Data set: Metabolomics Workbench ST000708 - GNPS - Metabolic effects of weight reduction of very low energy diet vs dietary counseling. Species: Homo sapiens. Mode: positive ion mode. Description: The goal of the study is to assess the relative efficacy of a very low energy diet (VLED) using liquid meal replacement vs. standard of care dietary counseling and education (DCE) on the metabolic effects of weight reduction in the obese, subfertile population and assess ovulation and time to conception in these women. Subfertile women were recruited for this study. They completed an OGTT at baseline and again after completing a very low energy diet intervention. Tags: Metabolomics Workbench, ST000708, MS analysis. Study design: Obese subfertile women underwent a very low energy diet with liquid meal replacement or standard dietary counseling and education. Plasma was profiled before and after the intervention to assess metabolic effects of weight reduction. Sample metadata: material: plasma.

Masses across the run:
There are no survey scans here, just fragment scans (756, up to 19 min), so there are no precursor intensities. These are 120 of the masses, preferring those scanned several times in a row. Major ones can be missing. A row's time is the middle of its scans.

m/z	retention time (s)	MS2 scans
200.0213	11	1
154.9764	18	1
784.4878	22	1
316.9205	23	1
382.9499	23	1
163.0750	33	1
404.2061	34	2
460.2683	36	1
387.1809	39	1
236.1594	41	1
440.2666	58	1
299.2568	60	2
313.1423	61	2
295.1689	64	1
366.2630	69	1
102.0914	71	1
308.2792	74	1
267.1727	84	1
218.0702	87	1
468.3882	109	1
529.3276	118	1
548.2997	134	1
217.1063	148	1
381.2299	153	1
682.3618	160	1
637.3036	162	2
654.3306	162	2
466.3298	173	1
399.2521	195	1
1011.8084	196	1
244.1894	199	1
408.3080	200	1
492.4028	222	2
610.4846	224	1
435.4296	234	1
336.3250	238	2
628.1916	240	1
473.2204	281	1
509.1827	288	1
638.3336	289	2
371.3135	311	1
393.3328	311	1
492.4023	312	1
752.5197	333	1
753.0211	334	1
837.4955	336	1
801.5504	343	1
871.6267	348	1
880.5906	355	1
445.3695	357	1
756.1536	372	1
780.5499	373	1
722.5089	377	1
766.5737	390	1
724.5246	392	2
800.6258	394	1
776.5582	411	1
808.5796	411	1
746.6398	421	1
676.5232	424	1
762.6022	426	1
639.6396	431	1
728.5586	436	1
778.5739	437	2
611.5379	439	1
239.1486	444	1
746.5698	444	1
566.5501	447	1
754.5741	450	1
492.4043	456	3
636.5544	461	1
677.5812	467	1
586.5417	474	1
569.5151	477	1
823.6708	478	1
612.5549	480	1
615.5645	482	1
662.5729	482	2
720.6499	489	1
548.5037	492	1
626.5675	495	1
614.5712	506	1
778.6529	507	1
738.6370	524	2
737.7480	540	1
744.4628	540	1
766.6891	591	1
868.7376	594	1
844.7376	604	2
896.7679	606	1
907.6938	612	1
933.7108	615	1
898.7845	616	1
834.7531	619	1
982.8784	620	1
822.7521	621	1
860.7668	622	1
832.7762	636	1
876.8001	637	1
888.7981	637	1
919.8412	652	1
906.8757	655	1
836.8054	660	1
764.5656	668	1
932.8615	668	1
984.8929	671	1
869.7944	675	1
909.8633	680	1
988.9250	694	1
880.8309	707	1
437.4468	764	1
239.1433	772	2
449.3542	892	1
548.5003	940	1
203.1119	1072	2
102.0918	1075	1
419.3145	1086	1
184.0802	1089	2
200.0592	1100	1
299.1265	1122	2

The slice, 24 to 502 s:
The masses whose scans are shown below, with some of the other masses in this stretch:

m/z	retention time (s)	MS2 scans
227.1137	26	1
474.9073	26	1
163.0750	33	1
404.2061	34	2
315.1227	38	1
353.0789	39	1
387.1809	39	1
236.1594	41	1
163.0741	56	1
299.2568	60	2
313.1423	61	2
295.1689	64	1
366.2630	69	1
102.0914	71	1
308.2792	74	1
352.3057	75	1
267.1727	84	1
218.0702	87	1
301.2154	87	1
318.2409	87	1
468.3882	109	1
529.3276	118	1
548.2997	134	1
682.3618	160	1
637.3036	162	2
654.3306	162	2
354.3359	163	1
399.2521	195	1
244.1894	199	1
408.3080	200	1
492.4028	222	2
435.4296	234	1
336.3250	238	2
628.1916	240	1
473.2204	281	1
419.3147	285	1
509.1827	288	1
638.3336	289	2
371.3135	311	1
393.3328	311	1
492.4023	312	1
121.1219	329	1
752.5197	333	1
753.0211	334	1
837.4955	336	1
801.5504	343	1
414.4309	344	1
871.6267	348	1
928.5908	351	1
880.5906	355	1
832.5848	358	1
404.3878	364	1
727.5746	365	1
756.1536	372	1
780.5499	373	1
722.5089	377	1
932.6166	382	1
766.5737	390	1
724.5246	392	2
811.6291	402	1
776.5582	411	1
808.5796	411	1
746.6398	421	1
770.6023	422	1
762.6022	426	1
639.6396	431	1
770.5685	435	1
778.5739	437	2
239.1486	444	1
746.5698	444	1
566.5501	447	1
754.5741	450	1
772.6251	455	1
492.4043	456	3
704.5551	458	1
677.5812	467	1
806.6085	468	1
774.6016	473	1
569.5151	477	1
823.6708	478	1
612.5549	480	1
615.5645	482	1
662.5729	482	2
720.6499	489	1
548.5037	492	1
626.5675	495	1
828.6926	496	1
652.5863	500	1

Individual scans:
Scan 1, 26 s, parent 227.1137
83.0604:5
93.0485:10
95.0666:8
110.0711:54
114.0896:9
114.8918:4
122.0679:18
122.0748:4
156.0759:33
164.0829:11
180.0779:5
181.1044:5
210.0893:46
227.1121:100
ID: C9H14N4O3, seen as [M+H]+. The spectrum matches Carnosine, NCCC(O)=NC(Cc1cnc[nH]1)C(=O)O (MSI level 2).
Peak formulas, by exact mass:
  83.0604 C4H7N2+
  110.0711 C5H8N3+ histidine immonium
  156.0759 C6H10N3O2+ (C3H5NO lost)
  227.1121 C9H15N4O3+ (precursor)

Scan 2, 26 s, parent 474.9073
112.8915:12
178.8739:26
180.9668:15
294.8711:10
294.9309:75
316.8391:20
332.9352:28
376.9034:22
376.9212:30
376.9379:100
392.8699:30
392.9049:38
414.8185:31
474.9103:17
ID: Reads as inorganic or metal-containing ion.

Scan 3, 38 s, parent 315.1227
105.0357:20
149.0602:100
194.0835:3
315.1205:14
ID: [M+H]+ of C18H18O5; best candidate, uncertain: Diethylene glycol dibenzoate, O=C(OCCOCCOC(=O)c1ccccc1)c1ccccc1.
Structure candidates for C18H18O5 [M+H]+, most likely first:
  Diethylene glycol dibenzoate, O=C(OCCOCCOC(=O)c1ccccc1)c1ccccc1 (66%)
  something else (34%)
Peak formulas, by exact mass:
  149.0602 C9H9O2+
  315.1205 C18H19O5+ (precursor)

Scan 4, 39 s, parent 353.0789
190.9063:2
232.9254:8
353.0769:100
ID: Elutes with scan 3, and together they fit one molecule, C18H18O5, as [M+H]+ there and [M+K]+ here. That would make the ion C18H18KO5+.

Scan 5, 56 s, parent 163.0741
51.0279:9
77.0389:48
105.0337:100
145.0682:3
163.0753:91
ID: Ion formula C10H11O2+; adduct and structure open.
Structure candidates, most likely first:
  Allyl benzoate, C=CCOC(=O)c1ccccc1 as [M+H]+ (32%)
  Benzoylacetone, CC(=O)CC(=O)c1ccccc1 as [M+H]+ (7%)
  cyclopropyl benzoate, O=C(OC1CC1)c1ccccc1 as [M+H]+ (4%)
  3-hydroxypropyl benzoate, O=C(OCCCO)c1ccccc1 as [M+H-H2O]+ (3%)
  2-hydroxypropyl benzoate, CC(O)COC(=O)c1ccccc1 as [M+H-H2O]+ (3%)
  something else (51%)
Peak formulas, by exact mass:
  77.0389 C6H5+ (C4H6O2 lost)
  105.0337 C7H5O+ (C3H6O lost)
  163.0753 C10H11O2+ (precursor)

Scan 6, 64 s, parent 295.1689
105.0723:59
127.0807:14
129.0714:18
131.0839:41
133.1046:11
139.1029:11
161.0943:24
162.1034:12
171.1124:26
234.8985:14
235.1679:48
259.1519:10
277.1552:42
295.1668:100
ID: Ion formula probably C20H23O2+.

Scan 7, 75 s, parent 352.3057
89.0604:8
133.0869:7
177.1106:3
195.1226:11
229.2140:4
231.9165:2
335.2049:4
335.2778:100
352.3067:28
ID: C18H42NO5+; most likely C18H38O5 as [M+NH4]+. No structure assigned. Likely class: Organooxygen compounds.
Structure candidates for C18H38O5 [M+NH4]+, most likely first:
  2-[2-[2-(2-decoxyethoxy)ethoxy]ethoxy]ethanol, CCCCCCCCCCOCCOCCOCCOCCO (49%)
  2-[2-[2-[2-(8-methylnonoxy)ethoxy]ethoxy]ethoxy]ethanol, CC(C)CCCCCCCOCCOCCOCCOCCO (4%)
  something else (47%)
Peak formulas, by exact mass:
  195.1226 C8H19O5+
  335.2778 C18H39O5+ (NH3 lost)
  352.3067 C18H42NO5+ (precursor)

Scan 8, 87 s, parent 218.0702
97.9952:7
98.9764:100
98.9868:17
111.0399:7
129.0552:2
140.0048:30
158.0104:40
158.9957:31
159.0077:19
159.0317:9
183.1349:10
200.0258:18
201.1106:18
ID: Likely calcium adduct ion: CaC7H16NO4+.

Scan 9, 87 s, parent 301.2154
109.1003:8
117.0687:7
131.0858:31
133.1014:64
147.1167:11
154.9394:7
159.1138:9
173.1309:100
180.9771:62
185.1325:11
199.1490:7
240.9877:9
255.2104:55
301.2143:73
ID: Ion formula C20H29O2+; adduct and structure open.
Peak formulas, by exact mass:
  109.1003 C8H13+
  117.0687 C9H9+
  131.0858 C10H11+
  133.1014 C10H13+
  147.1167 C11H15+
  173.1309 C13H17+
  185.1325 C14H17+
  255.2104 C19H27+ (CH2O2 lost)
  301.2143 C20H29O2+ (precursor)

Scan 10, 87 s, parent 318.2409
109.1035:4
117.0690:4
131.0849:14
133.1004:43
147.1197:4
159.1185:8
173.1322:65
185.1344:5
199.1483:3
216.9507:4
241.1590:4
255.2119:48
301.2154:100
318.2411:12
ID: [M+NH4]+ of C20H28O2; a weak lead is dehydroabietic acid, CC(C)c1ccc2c(c1)CCC1C(C)(C(=O)O)CCCC21C or something close to it.
Structure candidates for C20H28O2 [M+NH4]+, most likely first:
  dehydroabietic acid, CC(C)c1ccc2c(c1)CCC1C(C)(C(=O)O)CCCC21C (32%)
  CC(C)c1ccc2c(c1)CCC1C(C)(OC=O)CCCC21C (11%)
  CC(C)c1ccc2c(c1)CCC1C2(C)CCC(O)C1(C)C=O (3%)
  something else (54%)
Peak formulas, by exact mass:
  117.0690 C9H9+
  131.0849 C10H11+
  133.1004 C10H13+
  173.1322 C13H17+
  301.2154 C20H29O2+ (NH3 lost)
  318.2411 C20H32NO2+ (precursor)

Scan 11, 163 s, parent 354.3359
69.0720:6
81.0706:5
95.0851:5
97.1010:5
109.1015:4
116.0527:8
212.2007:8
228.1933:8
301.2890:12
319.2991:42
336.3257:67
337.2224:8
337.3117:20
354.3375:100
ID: Ion formula C22H44NO2+; adduct and structure open.
Peak formulas, by exact mass:
  95.0851 C7H11+
  97.1010 C7H13+
  109.1015 C8H13+
  212.2007 C13H26NO+
  301.2890 C22H37+ (2 H2O + NH3 lost)
  319.2991 C22H39O+ (H2O + NH3 lost)
  336.3257 C22H42NO+ (H2O lost)
  354.3375 C22H44NO2+ (precursor)

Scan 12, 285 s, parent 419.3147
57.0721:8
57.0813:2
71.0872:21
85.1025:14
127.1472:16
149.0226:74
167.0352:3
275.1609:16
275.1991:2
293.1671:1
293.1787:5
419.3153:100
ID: Ion formula probably C26H43O4+. This ion alone may not settle the call.
Peak formulas, by exact mass:
  127.1472 C9H19+
  149.0226 C8H5O3+
  419.3153 C26H43O4+ (precursor)

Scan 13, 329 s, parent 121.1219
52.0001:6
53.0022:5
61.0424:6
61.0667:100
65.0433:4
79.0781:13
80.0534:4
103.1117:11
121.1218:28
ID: Ion formula probably C6H17O2+. Some main peaks are unassigned, so the spectrum may be mixed.

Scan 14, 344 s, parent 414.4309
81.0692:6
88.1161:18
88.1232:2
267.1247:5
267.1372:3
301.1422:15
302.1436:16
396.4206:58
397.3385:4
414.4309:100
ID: Ion formula C26H56NO2+; adduct and structure open.
Structure candidates for C26H52O2 [M+NH4]+, most likely first:
  hexacosanoate, CCCCCCCCCCCCCCCCCCCCCCCCCC(=O)O (18%)
  something else (82%)
Peak formulas, by exact mass:
  81.0692 C6H9+
  396.4206 C26H54NO+ (H2O lost)
  414.4309 C26H56NO2+ (precursor)

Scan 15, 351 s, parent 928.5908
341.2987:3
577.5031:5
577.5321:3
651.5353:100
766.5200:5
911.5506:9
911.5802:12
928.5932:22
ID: Ion formula C49H87NO13P+; adduct and structure open. Likely class: Glycerophospholipids.
Peak formulas, by exact mass:
  577.5031 C33H69O7+
  911.5802 C49H86NO12P+•
  928.5932 C49H87NO13P+ (precursor)

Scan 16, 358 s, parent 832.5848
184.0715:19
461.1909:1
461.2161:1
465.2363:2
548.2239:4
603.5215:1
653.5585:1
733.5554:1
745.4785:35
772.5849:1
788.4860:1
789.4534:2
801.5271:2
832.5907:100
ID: [M+H]+ of PC 40:7, C48H82NO8P (rule-based lipid annotation).
Peak formulas, by exact mass:
  465.2363 C25H38O6P+
  745.4785 C43H70O8P+ (C5H13N lost)
  832.5907 C48H83NO8P+ (precursor)

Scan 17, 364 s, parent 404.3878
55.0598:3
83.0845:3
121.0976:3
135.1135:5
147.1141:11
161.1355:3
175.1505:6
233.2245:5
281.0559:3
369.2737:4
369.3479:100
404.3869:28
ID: Ion formula probably C27H50NO+.

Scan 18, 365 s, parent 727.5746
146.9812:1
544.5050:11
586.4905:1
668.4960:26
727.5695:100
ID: C39H81N2NaO6P+; most likely C39H81N2O6P as [M+Na]+. No structure assigned.
Peak formulas, by exact mass:
  146.9812 C2H5NaO4P+
  668.4960 C36H72NNaO6P+ (C3H9N lost)
  727.5695 C39H81N2NaO6P+ (precursor)

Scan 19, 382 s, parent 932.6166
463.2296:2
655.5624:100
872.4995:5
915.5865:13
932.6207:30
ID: Lipid: PI 40:4 (C49H87O13P, [M+NH4]+).
Peak formulas, by exact mass:
  655.5624 C43H75O4+
  932.6207 C49H91NO13P+ (precursor)

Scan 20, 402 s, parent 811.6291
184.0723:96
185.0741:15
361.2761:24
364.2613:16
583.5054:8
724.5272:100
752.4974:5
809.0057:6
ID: C46H88N2O7P+; most likely C46H84NO7P as [M+NH4]+. No structure assigned.
Peak formulas, by exact mass:
  184.0723 C5H15NO4P+
  724.5272 C41H75NO7P+ (C5H13N lost)

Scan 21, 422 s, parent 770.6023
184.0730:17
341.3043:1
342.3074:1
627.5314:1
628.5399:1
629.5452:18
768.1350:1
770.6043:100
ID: Lipid: PC O-36:3 (C44H84NO7P, [M+H]+).
Peak formulas, by exact mass:
  184.0730 C5H15NO4P+
  627.5314 C41H71O4+
  628.5399 C37H75NO4P+
  629.5452 C41H73O4+
  770.6043 C44H85NO7P+ (precursor)

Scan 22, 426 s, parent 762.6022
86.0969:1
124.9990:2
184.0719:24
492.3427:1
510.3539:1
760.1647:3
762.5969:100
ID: [M+H]+ of PC 34:0, C42H84NO8P (rule-based lipid annotation).
Peak formulas, by exact mass:
  124.9990 C2H6O4P+
  184.0719 C5H15NO4P+
  510.3539 C25H53NO7P+
  762.5969 C42H85NO8P+ (precursor)

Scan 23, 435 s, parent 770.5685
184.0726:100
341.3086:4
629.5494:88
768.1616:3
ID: Ion formula C43H81NO8P+; adduct and structure open. Likely class: Glycerophospholipids.
Peak formulas, by exact mass:
  184.0726 C5H15NO4P+
  629.5494 C41H73O4+

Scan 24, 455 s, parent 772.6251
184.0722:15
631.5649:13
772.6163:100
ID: C44H87NO7P+; most likely C44H86NO7P as [M+H]+. No structure assigned. Likely class: Glycerophospholipids.
Peak formulas, by exact mass:
  184.0722 C5H15NO4P+
  631.5649 C41H75O4+
  772.6163 C44H87NO7P+ (precursor)

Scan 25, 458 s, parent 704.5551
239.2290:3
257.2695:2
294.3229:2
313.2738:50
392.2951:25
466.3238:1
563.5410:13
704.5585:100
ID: Ion formula C39H79NO7P+; adduct and structure open. Likely class: Glycerophospholipids.
Peak formulas, by exact mass:
  313.2738 C19H37O3+
  563.5410 C37H71O3+
  704.5585 C39H79NO7P+ (precursor)

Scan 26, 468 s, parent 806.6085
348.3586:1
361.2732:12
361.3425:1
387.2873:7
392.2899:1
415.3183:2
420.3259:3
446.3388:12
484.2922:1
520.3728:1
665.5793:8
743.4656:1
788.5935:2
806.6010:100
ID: Ion formula C47H85NO7P+; adduct and structure open.
Peak formulas, by exact mass:
  361.2732 C23H37O3+
  387.2873 C25H39O3+
  392.2899 C20H43NO4P+
  415.3183 C27H43O3+
  420.3259 C29H42NO+
  446.3388 C24H49NO4P+
  520.3728 C27H55NO6P+
  788.5935 C47H83NO6P+ (H2O lost)
  806.6010 C47H85NO7P+ (precursor)

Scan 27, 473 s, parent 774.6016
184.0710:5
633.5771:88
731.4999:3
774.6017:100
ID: Ion formula C43H85NO8P+; adduct and structure open.
Peak formulas, by exact mass:
  633.5771 C41H77O4+
  774.6017 C43H85NO8P+ (precursor)

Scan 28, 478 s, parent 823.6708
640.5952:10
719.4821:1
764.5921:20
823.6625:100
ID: C46H93N2NaO6P+; most likely C46H93N2O6P as [M+Na]+. No structure assigned. A better scan would help confirm this.
Peak formulas, by exact mass:
  764.5921 C43H84NNaO6P+ (C3H9N lost)
  823.6625 C46H93N2NaO6P+ (precursor)

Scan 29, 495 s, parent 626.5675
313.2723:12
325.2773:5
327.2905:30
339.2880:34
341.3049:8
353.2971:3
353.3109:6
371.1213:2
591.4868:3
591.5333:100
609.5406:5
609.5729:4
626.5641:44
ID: Ion formula C38H76NO5+; adduct and structure open. Likely class: Glycerolipids.
Peak formulas, by exact mass:
  313.2723 C19H37O3+
  327.2905 C23H37N+•
  339.2880 C21H39O3+
  341.3049 C21H41O3+
  591.5333 C38H71O4+ (H2O + NH3 lost)
  609.5406 C38H73O5+ (NH3 lost)
  626.5641 C38H76NO5+ (precursor)

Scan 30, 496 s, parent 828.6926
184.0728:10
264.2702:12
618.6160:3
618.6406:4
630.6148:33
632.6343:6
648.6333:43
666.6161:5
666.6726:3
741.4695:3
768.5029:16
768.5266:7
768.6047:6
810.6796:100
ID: C48H94NO9+; most likely C48H93NO9 as [M+H]+. No structure assigned.
Peak formulas, by exact mass:
  630.6148 C42H80NO2+
  632.6343 C42H82NO2+
  666.6161 C45H80NO2+
  810.6796 C48H92NO8+ (H2O lost)

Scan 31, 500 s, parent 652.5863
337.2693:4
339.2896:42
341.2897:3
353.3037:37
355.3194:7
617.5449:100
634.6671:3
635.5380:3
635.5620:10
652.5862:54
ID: The fragments point to diacylglycerol: DG 18:1_19:1, C40H74O5, [M+NH4]+.
Peak formulas, by exact mass:
  339.2896 C21H39O3+
  353.3037 C22H41O3+
  355.3194 C22H43O3+
  617.5449 C40H73O4+ (H2O + NH3 lost)
  635.5620 C40H75O5+ (NH3 lost)
  652.5862 C40H78NO5+ (precursor)

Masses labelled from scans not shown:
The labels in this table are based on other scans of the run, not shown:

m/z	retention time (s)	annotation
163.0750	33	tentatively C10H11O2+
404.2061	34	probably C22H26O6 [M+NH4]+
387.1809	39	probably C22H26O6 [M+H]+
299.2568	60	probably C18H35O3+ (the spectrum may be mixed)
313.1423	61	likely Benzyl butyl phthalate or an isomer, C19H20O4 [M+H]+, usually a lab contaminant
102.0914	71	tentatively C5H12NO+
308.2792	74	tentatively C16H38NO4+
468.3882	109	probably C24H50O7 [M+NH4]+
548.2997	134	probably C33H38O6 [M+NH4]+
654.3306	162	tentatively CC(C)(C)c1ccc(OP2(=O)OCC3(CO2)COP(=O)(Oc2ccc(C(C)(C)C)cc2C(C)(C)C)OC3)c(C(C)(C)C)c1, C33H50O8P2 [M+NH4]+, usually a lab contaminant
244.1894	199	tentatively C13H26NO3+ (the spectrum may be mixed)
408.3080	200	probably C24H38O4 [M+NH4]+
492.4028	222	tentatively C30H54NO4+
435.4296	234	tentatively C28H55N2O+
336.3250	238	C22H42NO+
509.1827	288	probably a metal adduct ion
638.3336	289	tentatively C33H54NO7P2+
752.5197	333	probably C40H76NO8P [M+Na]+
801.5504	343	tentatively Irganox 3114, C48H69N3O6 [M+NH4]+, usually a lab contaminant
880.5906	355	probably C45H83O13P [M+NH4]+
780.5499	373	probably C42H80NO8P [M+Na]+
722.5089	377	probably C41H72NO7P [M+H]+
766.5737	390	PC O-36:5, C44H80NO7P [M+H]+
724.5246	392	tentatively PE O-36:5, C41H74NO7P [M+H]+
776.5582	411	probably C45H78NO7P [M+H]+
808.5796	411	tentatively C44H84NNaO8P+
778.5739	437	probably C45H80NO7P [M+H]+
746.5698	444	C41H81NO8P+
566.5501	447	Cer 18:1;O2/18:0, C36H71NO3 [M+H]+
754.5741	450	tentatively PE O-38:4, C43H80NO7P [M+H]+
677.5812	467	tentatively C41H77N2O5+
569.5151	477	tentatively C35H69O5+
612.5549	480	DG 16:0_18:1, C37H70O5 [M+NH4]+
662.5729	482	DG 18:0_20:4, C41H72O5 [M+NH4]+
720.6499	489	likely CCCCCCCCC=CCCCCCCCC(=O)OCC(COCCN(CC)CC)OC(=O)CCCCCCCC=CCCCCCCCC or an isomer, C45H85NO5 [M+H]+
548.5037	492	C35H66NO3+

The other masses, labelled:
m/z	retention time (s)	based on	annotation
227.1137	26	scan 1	putatively Carnosine, C9H14N4O3 [M+H]+
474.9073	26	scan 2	probably an inorganic or metal-containing ion
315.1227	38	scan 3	tentatively Diethylene glycol dibenzoate, C18H18O5 [M+H]+, usually a lab contaminant
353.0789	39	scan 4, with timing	probably [M+K]+ of the molecule that gives 315.1227 (tentatively Diethylene glycol dibenzoate), usually a lab contaminant
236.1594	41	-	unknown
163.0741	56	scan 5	C10H11O2+
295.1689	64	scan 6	tentatively C20H23O2+
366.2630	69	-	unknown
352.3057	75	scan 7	probably C18H38O5 [M+NH4]+
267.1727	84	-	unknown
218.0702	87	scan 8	probably a calcium adduct ion
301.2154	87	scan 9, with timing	probably [M+H]+ of the molecule that gives 318.2409 (tentatively dehydroabietic acid or an isomer)
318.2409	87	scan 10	tentatively dehydroabietic acid or an isomer, C20H28O2 [M+NH4]+
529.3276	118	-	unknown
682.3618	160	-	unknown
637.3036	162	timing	probably [M+H]+ of the molecule that gives 654.3306 (C33H50O8P2), usually a lab contaminant
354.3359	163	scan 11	C22H44NO2+
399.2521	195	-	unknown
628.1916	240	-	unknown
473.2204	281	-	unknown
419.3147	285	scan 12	tentatively C26H43O4+
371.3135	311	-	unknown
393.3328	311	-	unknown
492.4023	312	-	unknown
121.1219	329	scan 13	tentatively C6H17O2+ (the spectrum may be mixed)
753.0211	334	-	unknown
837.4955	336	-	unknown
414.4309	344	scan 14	C26H56NO2+
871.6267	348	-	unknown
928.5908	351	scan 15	C49H87NO13P+
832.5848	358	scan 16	PC 40:7, C48H82NO8P [M+H]+
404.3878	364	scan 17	tentatively C27H50NO+
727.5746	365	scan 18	probably C39H81N2O6P [M+Na]+
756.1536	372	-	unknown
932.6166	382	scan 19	PI 40:4, C49H87O13P [M+NH4]+
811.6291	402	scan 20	probably C46H84NO7P [M+NH4]+
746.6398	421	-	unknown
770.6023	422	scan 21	PC O-36:3, C44H84NO7P [M+H]+
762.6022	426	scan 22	PC 34:0, C42H84NO8P [M+H]+
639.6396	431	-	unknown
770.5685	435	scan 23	C43H81NO8P+
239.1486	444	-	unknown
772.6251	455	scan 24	probably C44H86NO7P [M+H]+
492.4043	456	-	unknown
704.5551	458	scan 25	C39H79NO7P+
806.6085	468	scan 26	C47H85NO7P+
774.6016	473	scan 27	C43H85NO8P+
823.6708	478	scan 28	probably C46H93N2O6P [M+Na]+
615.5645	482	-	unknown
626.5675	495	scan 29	C38H76NO5+
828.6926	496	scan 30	probably C48H93NO9 [M+H]+
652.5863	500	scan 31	DG 18:1_19:1, C40H74O5 [M+NH4]+

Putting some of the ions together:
- At 38 s, 2 masses probably come from one molecule, tentatively Diethylene glycol dibenzoate (C18H18O5), usually a lab contaminant: 315.1227 [M+H]+ and 353.0789 [M+K]+.
- At 87 s, 2 masses probably come from one molecule, tentatively dehydroabietic acid or an isomer (C20H28O2): 318.2409 [M+NH4]+ and 301.2154 [M+H]+.
- At 162 s, 2 masses probably come from one molecule, tentatively CC(C)(C)c1ccc(OP2(=O)OCC3(CO2)COP(=O)(Oc2ccc(C(C)(C)C)cc2C(C)(C)C)OC3)c(C(C)(C)C)c1 (C33H50O8P2), usually a lab contaminant: 654.3306 [M+NH4]+ and 637.3036 [M+H]+.